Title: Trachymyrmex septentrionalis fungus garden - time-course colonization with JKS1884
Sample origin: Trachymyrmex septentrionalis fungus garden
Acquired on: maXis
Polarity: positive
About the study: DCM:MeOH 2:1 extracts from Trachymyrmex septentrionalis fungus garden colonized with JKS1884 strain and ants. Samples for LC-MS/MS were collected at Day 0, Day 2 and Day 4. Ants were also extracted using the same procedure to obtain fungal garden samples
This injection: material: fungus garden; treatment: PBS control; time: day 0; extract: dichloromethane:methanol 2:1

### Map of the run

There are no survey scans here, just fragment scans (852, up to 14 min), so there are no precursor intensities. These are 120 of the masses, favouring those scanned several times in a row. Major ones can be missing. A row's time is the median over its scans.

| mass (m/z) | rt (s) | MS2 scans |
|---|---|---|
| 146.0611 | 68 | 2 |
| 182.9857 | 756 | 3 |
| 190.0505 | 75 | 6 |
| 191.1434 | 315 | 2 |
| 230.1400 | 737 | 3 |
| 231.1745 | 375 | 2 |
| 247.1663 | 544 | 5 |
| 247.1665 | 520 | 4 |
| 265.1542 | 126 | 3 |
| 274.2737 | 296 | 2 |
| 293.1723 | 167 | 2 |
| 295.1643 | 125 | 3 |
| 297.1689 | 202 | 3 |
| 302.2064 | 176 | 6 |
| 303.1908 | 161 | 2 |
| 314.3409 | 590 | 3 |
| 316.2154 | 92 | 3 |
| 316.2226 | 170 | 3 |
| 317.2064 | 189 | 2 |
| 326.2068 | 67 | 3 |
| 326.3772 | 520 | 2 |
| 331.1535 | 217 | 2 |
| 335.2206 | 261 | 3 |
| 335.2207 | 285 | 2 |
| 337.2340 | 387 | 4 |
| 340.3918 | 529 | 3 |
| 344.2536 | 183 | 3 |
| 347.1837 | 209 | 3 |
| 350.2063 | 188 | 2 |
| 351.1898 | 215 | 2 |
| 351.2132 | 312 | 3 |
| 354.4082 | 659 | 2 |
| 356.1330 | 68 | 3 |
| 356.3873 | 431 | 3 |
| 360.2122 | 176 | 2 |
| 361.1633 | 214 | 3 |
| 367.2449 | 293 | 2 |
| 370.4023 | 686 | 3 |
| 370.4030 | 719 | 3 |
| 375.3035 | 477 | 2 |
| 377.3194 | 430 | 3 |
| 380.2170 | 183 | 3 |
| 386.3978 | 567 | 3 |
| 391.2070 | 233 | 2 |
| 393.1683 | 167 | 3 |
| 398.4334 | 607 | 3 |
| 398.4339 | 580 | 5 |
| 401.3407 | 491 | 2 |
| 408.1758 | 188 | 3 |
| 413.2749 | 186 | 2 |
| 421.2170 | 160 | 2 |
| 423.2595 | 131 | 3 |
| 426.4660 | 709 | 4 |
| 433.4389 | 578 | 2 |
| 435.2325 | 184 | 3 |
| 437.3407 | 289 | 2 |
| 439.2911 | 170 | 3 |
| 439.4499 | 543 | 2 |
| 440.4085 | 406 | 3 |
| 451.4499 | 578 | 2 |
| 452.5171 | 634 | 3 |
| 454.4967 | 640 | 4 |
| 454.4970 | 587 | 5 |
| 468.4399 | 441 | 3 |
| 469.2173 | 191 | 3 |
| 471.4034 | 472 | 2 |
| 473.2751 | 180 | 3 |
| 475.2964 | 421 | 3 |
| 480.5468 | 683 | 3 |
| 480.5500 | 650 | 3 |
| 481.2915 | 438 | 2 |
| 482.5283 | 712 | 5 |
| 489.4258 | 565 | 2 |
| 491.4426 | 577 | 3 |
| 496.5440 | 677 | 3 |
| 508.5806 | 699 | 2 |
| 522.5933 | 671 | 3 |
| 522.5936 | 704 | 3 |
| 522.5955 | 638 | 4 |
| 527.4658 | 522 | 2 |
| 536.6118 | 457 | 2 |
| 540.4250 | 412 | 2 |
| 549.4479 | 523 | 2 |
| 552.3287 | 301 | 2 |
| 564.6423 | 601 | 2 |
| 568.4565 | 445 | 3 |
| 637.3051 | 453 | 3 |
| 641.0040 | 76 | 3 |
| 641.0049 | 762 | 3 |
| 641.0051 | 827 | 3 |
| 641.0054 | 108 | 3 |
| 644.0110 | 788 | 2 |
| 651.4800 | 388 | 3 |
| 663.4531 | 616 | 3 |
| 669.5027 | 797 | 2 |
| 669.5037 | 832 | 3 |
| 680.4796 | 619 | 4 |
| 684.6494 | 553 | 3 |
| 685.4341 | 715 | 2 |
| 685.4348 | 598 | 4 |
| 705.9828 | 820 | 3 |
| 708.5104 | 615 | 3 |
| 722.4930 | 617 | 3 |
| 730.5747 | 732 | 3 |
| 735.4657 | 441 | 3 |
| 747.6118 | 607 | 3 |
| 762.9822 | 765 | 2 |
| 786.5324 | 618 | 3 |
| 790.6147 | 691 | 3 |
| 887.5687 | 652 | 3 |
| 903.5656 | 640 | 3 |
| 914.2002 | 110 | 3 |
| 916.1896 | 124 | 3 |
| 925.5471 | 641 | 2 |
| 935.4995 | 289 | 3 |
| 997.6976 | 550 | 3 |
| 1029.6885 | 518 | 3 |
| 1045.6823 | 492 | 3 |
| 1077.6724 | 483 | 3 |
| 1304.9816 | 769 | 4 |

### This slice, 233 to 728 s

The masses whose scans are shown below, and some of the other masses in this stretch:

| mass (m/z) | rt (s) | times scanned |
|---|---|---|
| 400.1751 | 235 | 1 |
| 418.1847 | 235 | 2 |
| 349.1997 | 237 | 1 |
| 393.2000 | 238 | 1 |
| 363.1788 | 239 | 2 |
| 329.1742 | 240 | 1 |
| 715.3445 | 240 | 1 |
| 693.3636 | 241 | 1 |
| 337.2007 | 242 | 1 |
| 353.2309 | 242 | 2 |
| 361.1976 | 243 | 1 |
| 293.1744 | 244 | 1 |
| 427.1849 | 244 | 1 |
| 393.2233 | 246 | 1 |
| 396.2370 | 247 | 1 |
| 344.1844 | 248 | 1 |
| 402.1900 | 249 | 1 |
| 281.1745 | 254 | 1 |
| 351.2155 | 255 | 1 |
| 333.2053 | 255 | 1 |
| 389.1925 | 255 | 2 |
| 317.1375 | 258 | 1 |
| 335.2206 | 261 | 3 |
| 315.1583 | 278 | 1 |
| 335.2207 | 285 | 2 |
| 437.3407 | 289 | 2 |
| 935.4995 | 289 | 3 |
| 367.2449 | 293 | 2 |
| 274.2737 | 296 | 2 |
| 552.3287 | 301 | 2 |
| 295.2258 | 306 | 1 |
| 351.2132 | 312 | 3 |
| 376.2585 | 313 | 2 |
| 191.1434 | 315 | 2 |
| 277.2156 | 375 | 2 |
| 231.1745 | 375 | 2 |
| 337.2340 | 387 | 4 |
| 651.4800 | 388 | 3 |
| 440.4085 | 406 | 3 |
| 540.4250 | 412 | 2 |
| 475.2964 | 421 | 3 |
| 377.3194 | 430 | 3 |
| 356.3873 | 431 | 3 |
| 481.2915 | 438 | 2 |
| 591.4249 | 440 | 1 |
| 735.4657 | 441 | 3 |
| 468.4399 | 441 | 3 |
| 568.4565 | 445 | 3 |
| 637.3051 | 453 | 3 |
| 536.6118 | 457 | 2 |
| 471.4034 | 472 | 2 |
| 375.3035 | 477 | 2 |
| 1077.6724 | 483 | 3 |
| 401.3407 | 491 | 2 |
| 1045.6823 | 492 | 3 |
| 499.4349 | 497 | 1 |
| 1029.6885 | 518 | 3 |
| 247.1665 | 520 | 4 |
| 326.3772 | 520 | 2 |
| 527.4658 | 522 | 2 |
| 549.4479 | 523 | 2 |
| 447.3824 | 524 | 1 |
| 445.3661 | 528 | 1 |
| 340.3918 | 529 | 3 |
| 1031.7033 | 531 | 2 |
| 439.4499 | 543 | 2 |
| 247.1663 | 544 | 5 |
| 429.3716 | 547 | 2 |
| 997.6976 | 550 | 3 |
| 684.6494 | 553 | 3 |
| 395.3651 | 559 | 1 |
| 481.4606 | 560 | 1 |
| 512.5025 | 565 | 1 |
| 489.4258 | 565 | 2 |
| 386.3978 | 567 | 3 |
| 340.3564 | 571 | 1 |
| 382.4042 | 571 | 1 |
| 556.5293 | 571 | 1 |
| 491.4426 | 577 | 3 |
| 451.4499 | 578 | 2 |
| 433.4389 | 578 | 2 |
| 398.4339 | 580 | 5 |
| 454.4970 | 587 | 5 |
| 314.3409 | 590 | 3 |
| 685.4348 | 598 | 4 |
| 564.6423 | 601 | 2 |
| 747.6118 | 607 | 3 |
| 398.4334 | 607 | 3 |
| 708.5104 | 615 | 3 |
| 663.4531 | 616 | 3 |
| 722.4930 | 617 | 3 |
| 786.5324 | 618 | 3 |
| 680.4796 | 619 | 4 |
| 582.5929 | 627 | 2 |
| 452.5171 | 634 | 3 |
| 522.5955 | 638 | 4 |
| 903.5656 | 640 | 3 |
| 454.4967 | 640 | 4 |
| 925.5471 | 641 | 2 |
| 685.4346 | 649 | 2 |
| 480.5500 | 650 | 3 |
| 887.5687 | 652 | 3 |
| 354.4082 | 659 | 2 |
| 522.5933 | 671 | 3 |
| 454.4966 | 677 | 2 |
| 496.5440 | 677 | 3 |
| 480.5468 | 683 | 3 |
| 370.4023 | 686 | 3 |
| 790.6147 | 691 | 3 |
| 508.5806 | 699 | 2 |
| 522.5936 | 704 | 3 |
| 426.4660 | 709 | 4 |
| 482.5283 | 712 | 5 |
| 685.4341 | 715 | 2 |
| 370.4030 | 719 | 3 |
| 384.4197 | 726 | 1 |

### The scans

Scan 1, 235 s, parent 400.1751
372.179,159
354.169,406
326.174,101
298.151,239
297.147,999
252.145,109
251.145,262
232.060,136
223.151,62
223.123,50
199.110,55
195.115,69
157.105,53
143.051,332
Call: Ion formula C22H26NO6+; adduct and structure open.

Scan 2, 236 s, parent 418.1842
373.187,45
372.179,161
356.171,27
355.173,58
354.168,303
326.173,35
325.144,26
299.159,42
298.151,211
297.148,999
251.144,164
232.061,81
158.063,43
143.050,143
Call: Best ion formula, uncertain: C22H28NO7+. A better scan would help confirm this.

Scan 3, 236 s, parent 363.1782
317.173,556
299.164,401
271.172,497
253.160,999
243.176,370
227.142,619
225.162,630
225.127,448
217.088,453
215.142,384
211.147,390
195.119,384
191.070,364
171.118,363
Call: Likely formula C20H26O6 ([M+H]+, ion C20H27O6+).

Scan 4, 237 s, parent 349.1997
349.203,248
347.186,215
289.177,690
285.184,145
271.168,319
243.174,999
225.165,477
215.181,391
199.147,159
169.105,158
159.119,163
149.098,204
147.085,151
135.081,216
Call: Best ion formula, uncertain: C20H29O5+. A better scan would help confirm this.

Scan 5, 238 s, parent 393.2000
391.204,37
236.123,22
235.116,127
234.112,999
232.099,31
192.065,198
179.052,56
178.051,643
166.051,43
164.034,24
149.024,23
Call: Best ion formula, uncertain: C20H29N2O6+. Confidence 0.66.
Peaks: 166.051 C8H8NO3+; 178.051 C9H8NO3+; 192.065 C10H10NO3+; 234.112 C13H16NO3+

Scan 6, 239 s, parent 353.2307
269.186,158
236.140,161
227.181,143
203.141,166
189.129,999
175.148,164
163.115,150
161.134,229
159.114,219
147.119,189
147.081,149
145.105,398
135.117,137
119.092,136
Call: Likely formula C20H32O5 ([M+H]+, ion C20H33O5+).

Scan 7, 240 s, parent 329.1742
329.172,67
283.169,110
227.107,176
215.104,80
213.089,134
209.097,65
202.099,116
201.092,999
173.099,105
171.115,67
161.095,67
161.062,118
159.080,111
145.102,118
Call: Likely formula C20H24O4 ([M+H]+, ion C20H25O4+). A better scan would help confirm this. Confidence 0.74.
Peaks: 145.102 C11H13+; 159.080 C11H11O+; 201.092 C13H13O2+; 202.099 C13H14O2+•; 209.097 C15H13O+; 227.107 C15H15O2+

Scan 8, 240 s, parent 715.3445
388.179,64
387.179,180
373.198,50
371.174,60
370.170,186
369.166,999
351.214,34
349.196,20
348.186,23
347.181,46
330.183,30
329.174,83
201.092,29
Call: Best ion formula, uncertain: C40H52NaO10+. Confidence 0.81.
Peaks: 329.174 C18H26NaO4+; 347.181 C27H23+; 369.166 C29H21+; 373.198 C29H25+; 387.179 C20H28NaO6+

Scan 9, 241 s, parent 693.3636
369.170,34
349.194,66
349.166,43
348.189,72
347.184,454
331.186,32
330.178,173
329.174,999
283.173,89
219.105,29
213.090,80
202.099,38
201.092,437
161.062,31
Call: Best ion formula, uncertain: C40H53O10+. This ion alone may not settle the call.

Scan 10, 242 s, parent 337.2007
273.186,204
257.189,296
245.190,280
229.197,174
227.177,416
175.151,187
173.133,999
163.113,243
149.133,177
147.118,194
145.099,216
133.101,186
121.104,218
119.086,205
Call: Likely formula C19H28O5 ([M+H]+, ion C19H29O5+). Confidence 0.83.
Peaks: 119.086 C9H11+; 133.101 C10H13+; 147.118 C11H15+; 149.133 C11H17+; 163.113 C11H15O+; 173.133 C13H17+; 229.197 C17H25+; 245.190 C17H25O+ loss of C2H4O4; 273.186 C18H25O2+ loss of CH2O2 + H2O

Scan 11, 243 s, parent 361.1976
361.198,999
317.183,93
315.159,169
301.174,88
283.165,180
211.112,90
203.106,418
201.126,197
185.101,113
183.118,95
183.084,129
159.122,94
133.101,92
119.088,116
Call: Precursor loses C2H6O to 315.159.

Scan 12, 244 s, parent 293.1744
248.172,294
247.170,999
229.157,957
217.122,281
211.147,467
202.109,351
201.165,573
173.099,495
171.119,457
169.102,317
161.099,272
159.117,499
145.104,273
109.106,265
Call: Ion formula C17H25O4+; adduct and structure open. A better scan would help confirm this.

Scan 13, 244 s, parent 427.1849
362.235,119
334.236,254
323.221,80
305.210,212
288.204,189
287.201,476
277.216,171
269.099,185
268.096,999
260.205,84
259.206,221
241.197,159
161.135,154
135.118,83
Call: Best ion formula, uncertain: C23H27N2O6+. A better scan would help confirm this.

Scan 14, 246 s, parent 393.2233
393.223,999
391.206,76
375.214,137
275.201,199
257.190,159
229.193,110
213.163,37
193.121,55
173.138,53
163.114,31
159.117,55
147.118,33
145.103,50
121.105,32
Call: Precursor loses H2O to 375.214, C6H12O6 to 213.163. Small ions: 159.117 C12H15+, 147.118 C11H15+, 145.103 C11H13+. Ranked ion formulas (unconfirmed): C20H34NaO6+, score 0.17.

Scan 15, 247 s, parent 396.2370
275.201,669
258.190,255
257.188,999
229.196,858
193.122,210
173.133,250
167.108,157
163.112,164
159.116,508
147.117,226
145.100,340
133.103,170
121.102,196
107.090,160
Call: Best ion formula, uncertain: C21H34NO6+. Confidence 0.85.
Peaks: 121.102 C9H13+; 147.117 C11H15+; 163.112 C11H15O+; 167.108 C10H15O2+; 173.133 C13H17+; 193.122 C12H17O2+; 229.196 C17H25+; 275.201 C18H27O2+

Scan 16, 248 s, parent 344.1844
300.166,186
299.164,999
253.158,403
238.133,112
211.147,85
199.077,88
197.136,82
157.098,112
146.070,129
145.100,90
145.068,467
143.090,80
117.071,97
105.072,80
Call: Best ion formula, uncertain: C20H26NO4+. A better scan would help confirm this.

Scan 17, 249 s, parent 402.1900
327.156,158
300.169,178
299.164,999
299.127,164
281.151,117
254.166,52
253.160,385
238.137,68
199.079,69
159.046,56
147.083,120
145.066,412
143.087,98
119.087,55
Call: Best ion formula, uncertain: C22H28NO6+. Confidence 0.82.
Peaks: 119.087 C9H11+; 143.087 C11H11+; 145.066 C10H9O+; 159.046 C10H7O2+; 253.160 C18H21O+; 299.164 C19H23O3+

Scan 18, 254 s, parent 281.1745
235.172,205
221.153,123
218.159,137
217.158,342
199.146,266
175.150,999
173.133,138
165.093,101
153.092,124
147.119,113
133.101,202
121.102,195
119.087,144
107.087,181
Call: Likely formula C16H24O4 ([M+H]+, ion C16H25O4+). A better scan would help confirm this. Confidence 0.91.
Peaks: 107.087 C8H11+; 119.087 C9H11+; 121.102 C9H13+; 133.101 C10H13+; 153.092 C9H13O2+; 173.133 C13H17+; 175.150 C13H19+; 221.153 C14H21O2+ loss of C2H4O2

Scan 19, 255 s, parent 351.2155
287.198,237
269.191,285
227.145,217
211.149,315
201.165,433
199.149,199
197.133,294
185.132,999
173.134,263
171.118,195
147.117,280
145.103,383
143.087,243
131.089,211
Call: Likely formula C20H30O5 ([M+H]+, ion C20H31O5+). Confidence 0.94.
Peaks: 143.087 C11H11+; 145.103 C11H13+; 147.117 C11H15+; 171.118 C13H15+; 173.134 C13H17+; 185.132 C14H17+; 199.149 C15H19+; 201.165 C15H21+; 269.191 C19H25O+

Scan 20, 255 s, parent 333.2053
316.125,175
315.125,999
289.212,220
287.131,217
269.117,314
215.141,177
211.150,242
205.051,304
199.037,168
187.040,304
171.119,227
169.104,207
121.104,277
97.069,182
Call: Likely formula C20H28O4 ([M+H]+, ion C20H29O4+). Some main peaks are unassigned, so the spectrum may be mixed.

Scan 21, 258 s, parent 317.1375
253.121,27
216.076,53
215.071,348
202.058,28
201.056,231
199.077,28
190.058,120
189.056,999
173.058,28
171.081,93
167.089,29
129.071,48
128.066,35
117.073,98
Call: Likely formula C18H20O5 ([M+H]+, ion C18H21O5+). Confidence 0.85.
Candidates for C18H20O5 [M+H]+, with the chance of each: CC1(C(=O)O)CCCC2(C)c3ccc(C(=O)O)cc3C(=O)CC12 (in silico): 15%; none of these: 85%
Peaks: 129.071 C10H9+; 171.081 C12H11O+; 189.056 C11H9O3+; 201.056 C12H9O3+; 215.071 C13H11O3+

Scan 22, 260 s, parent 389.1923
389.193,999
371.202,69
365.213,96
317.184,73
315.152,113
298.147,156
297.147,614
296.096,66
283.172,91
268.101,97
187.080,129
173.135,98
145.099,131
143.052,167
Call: Ion formula C20H30NaO6+; adduct and structure open.

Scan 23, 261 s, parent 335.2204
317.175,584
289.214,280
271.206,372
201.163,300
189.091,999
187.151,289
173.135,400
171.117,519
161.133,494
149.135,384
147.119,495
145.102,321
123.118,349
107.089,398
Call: Likely formula C20H30O4 ([M+H]+, ion C20H31O4+).

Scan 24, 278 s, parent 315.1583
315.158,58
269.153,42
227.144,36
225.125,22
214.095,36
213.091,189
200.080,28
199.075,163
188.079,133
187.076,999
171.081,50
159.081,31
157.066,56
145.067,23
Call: Ion formula C19H23O4+; adduct and structure open. Confidence 1.00. Class: Prenol lipids.
Peaks: 157.066 C11H9O+; 171.081 C12H11O+; 187.076 C12H11O2+; 199.075 C13H11O2+; 213.091 C14H13O2+; 315.158 C19H23O4+ (precursor)

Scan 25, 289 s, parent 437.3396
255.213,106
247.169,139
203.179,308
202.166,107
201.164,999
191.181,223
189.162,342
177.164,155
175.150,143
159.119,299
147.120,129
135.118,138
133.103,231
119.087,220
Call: Ion formula C30H45O2+; adduct and structure open. Confidence 0.98. Class: Prenol lipids.
Peaks: 119.087 C9H11+; 135.118 C10H15+; 175.150 C13H19+; 177.164 C13H21+; 191.181 C14H23+; 201.164 C15H21+; 255.213 C19H27+

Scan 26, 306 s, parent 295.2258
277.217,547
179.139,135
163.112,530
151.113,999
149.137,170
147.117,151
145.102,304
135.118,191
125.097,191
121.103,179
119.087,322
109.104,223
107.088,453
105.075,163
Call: Ion formula C18H31O3+; adduct and structure open. Confidence 1.00.
Peaks: 119.087 C9H11+; 121.103 C9H13+; 125.097 C8H13O+; 135.118 C10H15+; 145.102 C11H13+; 147.117 C11H15+; 151.113 C10H15O+; 163.112 C11H15O+; 277.217 C18H29O2+ loss of H2O

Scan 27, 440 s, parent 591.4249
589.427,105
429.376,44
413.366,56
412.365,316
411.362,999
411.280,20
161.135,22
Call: Likely formula C35H58O7 ([M+H]+, ion C35H59O7+). Confidence 0.94.
Candidates for C35H58O7 [M+H]+, with the chance of each: CCC(CCC(C)C1CCC2C3C(=O)C=C4CC(OC5OC(CO)C(O)C(O)C5O)CCC4(C)C3CCC12C)C(C)C: 47%; none of these: 53%
Peaks: 411.362 C29H47O+; 429.376 C29H49O2+

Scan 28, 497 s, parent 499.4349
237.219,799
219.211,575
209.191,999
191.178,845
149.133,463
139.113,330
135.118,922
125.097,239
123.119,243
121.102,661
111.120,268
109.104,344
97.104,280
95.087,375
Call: Likely formula C30H58O5 ([M+H]+, ion C30H59O5+). Confidence 0.96.
Peaks: 121.102 C9H13+; 123.119 C9H15+; 125.097 C8H13O+; 135.118 C10H15+; 139.113 C9H15O+; 149.133 C11H17+; 209.191 C14H25O+; 219.211 C16H27+

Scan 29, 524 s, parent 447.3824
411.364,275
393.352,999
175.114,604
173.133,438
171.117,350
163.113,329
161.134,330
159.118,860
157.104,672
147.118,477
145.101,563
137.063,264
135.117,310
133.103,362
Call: Likely formula C29H50O3 ([M+H]+, ion C29H51O3+). Confidence 0.97.
Peaks: 133.103 C10H13+; 135.117 C10H15+; 147.118 C11H15+; 159.118 C12H15+; 161.134 C12H17+; 163.113 C11H15O+; 171.117 C13H15+; 173.133 C13H17+; 393.352 C29H45+ loss of 3 H2O; 411.364 C29H47O+ loss of 2 H2O

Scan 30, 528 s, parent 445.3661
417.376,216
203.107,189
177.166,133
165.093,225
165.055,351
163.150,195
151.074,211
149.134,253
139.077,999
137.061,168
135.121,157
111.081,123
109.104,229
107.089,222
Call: Ion formula C29H49O3+; adduct and structure open. Confidence 0.98.
Candidates for C29H48O3 [M+H]+, with the chance of each: Cc1c(C)c2c(c(C=O)c1O)CCC(C)(CCCC(C)CCCC(C)CCCC(C)C)O2: 8%; CC(=CCC1=C(C)C(=O)C2(C)OC2(C)C1=O)CCCC(C)CCCC(C)CCCC(C)C: 4%; none of these: 88%
Peaks: 111.081 C7H11O+; 137.061 C8H9O2+; 139.077 C8H11O2+; 149.134 C11H17+; 163.150 C12H19+; 165.055 C9H9O3+; 203.107 C13H15O2+; 417.376 C28H49O2+ loss of CO

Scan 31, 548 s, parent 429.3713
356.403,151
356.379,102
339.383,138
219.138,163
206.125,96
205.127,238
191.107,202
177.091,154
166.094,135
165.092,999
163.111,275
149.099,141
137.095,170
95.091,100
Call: Ion formula C29H49O2+; adduct and structure open. Confidence 0.99.
Peaks: 165.092 C10H13O2+; 177.091 C11H13O2+; 191.107 C12H15O2+; 219.138 C14H19O2+

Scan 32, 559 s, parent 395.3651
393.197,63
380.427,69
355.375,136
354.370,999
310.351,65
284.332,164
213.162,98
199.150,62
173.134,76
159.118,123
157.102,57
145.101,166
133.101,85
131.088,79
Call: Small ions: 173.134 C13H17+, 159.118 C12H15+, 157.102 C12H13+.

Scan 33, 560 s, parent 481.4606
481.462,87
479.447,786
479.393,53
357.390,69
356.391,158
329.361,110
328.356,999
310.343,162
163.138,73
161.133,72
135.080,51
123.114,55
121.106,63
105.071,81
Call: Best ion formula, uncertain: C31H61O3+. This ion alone may not settle the call.

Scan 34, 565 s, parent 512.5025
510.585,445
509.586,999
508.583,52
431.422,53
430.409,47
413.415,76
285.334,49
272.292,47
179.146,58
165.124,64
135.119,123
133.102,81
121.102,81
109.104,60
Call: Ion formula C32H66NO3+; adduct and structure open. A better scan would help confirm this. Some main peaks are unassigned, so the spectrum may be mixed.

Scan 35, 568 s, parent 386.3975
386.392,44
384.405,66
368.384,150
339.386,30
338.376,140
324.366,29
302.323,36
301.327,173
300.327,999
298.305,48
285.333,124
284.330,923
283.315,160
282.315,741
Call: Best ion formula, uncertain: C24H52NO2+. This ion alone may not settle the call. Confidence 0.59.
Peaks: 282.315 C19H40N+; 300.327 C19H42NO+ loss of C5H10O

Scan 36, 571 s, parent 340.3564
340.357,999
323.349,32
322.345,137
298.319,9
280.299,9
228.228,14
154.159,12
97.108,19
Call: Ion formula C22H46NO+; adduct and structure open. A better scan would help confirm this.

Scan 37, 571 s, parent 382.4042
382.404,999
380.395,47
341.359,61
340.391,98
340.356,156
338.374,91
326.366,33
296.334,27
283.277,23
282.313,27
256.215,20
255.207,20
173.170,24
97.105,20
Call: Best ion formula, uncertain: C25H52NO+. A better scan would help confirm this.

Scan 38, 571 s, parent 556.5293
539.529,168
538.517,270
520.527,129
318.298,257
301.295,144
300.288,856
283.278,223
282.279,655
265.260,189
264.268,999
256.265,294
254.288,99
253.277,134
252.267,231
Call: Ion formula C34H70NO4+; adduct and structure open. A better scan would help confirm this.

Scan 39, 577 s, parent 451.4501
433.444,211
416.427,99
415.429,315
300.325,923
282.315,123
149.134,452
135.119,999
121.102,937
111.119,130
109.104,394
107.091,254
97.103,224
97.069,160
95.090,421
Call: Best ion formula, uncertain: C30H59O2+. A better scan would help confirm this. Some main peaks are unassigned, so the spectrum may be mixed.

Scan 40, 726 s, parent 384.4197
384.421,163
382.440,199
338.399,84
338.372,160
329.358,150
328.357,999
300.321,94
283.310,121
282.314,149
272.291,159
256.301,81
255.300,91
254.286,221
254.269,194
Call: Ion formula C25H54NO+; adduct and structure open. Confidence 0.95.
Peaks: 254.286 C17H36N+; 256.301 C17H38N+; 328.357 C21H46NO+ loss of C4H8; 384.421 C25H54NO+ (precursor)

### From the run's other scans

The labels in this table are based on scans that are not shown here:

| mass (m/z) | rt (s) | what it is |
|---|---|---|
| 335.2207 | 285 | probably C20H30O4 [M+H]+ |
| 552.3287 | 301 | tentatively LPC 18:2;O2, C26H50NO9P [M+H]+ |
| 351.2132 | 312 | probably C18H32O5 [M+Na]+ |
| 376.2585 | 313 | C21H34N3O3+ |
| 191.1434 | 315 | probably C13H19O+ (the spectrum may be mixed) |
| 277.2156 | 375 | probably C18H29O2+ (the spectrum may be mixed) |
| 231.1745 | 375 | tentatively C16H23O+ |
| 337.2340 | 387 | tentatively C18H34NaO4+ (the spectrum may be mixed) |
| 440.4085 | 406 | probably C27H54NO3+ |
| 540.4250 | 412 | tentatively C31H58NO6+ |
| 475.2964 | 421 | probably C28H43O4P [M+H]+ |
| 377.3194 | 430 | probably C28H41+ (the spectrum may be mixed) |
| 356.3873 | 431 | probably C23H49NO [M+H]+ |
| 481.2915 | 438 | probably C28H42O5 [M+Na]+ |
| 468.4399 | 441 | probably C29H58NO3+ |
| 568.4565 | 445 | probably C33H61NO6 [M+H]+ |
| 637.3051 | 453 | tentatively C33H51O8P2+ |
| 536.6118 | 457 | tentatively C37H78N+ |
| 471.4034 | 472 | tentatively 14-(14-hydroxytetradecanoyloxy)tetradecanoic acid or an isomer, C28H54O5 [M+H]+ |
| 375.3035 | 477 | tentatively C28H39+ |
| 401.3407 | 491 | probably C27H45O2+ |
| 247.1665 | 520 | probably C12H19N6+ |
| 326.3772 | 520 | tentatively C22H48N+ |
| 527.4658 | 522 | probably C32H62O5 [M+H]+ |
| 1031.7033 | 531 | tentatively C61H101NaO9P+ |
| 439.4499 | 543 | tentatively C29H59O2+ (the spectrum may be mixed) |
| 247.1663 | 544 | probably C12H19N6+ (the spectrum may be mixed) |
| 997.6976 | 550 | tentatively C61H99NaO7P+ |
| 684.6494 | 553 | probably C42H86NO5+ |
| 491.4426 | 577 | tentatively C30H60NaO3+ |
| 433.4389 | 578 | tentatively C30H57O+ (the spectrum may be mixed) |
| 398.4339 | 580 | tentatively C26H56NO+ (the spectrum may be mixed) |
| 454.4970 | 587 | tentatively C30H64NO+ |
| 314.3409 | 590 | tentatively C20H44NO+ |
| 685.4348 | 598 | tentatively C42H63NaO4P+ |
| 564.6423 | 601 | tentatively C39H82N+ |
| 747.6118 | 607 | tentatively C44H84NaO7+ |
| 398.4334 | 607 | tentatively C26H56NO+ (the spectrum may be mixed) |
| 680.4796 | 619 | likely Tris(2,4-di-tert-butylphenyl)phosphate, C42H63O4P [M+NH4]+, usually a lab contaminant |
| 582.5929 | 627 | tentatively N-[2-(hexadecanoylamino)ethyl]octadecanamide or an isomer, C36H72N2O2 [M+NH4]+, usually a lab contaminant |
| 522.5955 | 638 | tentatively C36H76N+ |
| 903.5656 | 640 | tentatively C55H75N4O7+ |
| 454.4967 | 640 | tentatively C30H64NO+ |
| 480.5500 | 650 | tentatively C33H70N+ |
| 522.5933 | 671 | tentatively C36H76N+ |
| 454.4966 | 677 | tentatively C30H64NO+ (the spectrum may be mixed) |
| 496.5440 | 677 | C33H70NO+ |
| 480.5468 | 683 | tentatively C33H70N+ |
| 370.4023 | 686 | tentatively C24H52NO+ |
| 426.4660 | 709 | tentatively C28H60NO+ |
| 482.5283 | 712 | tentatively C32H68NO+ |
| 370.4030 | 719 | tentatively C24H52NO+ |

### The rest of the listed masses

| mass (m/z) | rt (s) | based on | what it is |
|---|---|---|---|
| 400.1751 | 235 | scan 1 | probably C22H26NO6+ |
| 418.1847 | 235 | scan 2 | tentatively C22H28NO7+ |
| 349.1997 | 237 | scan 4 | tentatively C20H29O5+ |
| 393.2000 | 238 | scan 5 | tentatively C20H29N2O6+ |
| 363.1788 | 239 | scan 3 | probably C20H26O6 [M+H]+ |
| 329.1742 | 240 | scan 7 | probably C20H24O4 [M+H]+ |
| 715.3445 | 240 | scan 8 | tentatively C40H52NaO10+ |
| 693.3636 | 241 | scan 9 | tentatively C40H53O10+ |
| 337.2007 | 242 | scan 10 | probably C19H28O5 [M+H]+ |
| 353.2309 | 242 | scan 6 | probably C20H32O5 [M+H]+ |
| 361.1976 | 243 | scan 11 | not assigned |
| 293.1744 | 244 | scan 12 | probably C17H25O4+ |
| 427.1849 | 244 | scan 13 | tentatively C23H27N2O6+ |
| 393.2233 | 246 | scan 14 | not assigned |
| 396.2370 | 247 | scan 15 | tentatively C21H34NO6+ |
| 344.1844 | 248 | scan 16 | tentatively C20H26NO4+ |
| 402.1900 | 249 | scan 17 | tentatively C22H28NO6+ |
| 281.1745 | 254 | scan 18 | probably C16H24O4 [M+H]+ |
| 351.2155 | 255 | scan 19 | probably C20H30O5 [M+H]+ |
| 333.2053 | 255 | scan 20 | probably C20H28O4 [M+H]+ (the spectrum may be mixed) |
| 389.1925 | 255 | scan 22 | probably C20H30NaO6+ |
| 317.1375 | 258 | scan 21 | probably C18H20O5 [M+H]+ |
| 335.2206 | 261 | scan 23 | probably C20H30O4 [M+H]+ |
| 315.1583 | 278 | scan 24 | C19H23O4+ |
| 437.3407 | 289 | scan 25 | C30H45O2+ |
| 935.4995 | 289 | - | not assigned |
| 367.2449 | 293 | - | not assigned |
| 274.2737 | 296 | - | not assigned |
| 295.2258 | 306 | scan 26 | C18H31O3+ |
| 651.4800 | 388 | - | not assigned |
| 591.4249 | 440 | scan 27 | probably C35H58O7 [M+H]+ |
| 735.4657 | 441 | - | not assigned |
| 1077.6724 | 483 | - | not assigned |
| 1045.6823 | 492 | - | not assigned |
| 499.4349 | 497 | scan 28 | probably C30H58O5 [M+H]+ |
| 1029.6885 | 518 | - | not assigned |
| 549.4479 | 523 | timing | probably [M+Na]+ of the molecule that gives 527.4658 (C32H62O5) |
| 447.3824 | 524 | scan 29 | probably C29H50O3 [M+H]+ |
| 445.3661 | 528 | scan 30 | C29H49O3+ |
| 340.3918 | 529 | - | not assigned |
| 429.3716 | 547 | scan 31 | C29H49O2+ |
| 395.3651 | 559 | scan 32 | not assigned |
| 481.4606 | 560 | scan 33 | tentatively C31H61O3+ |
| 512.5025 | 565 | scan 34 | probably C32H66NO3+ (the spectrum may be mixed) |
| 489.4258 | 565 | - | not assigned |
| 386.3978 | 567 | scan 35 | tentatively C24H52NO2+ |
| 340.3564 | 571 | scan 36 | probably C22H46NO+ |
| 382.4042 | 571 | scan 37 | tentatively C25H52NO+ |
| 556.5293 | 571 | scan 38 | probably C34H70NO4+ |
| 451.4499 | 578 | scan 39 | tentatively C30H59O2+ (the spectrum may be mixed) |
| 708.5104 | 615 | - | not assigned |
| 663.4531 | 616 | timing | probably [M+H]+ of the molecule that gives 680.4796 (likely Tris(2,4-di-tert-butylphenyl)phosphate), usually a lab contaminant |
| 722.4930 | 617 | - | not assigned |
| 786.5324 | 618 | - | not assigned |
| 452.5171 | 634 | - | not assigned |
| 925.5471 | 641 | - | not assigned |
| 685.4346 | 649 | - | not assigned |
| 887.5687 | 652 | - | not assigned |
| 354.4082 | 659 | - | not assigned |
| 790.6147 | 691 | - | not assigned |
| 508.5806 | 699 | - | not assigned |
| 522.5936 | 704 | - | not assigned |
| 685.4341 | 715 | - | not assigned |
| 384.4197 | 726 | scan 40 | C25H54NO+ |

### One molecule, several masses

- At 522 s, 2 masses probably come from one molecule, C32H62O5: 527.4658 [M+H]+ and 549.4479 [M+Na]+.
- At 619 s, 2 masses probably come from one molecule, likely Tris(2,4-di-tert-butylphenyl)phosphate (C42H63O4P), usually a lab contaminant: 680.4796 [M+NH4]+ and 663.4531 [M+H]+.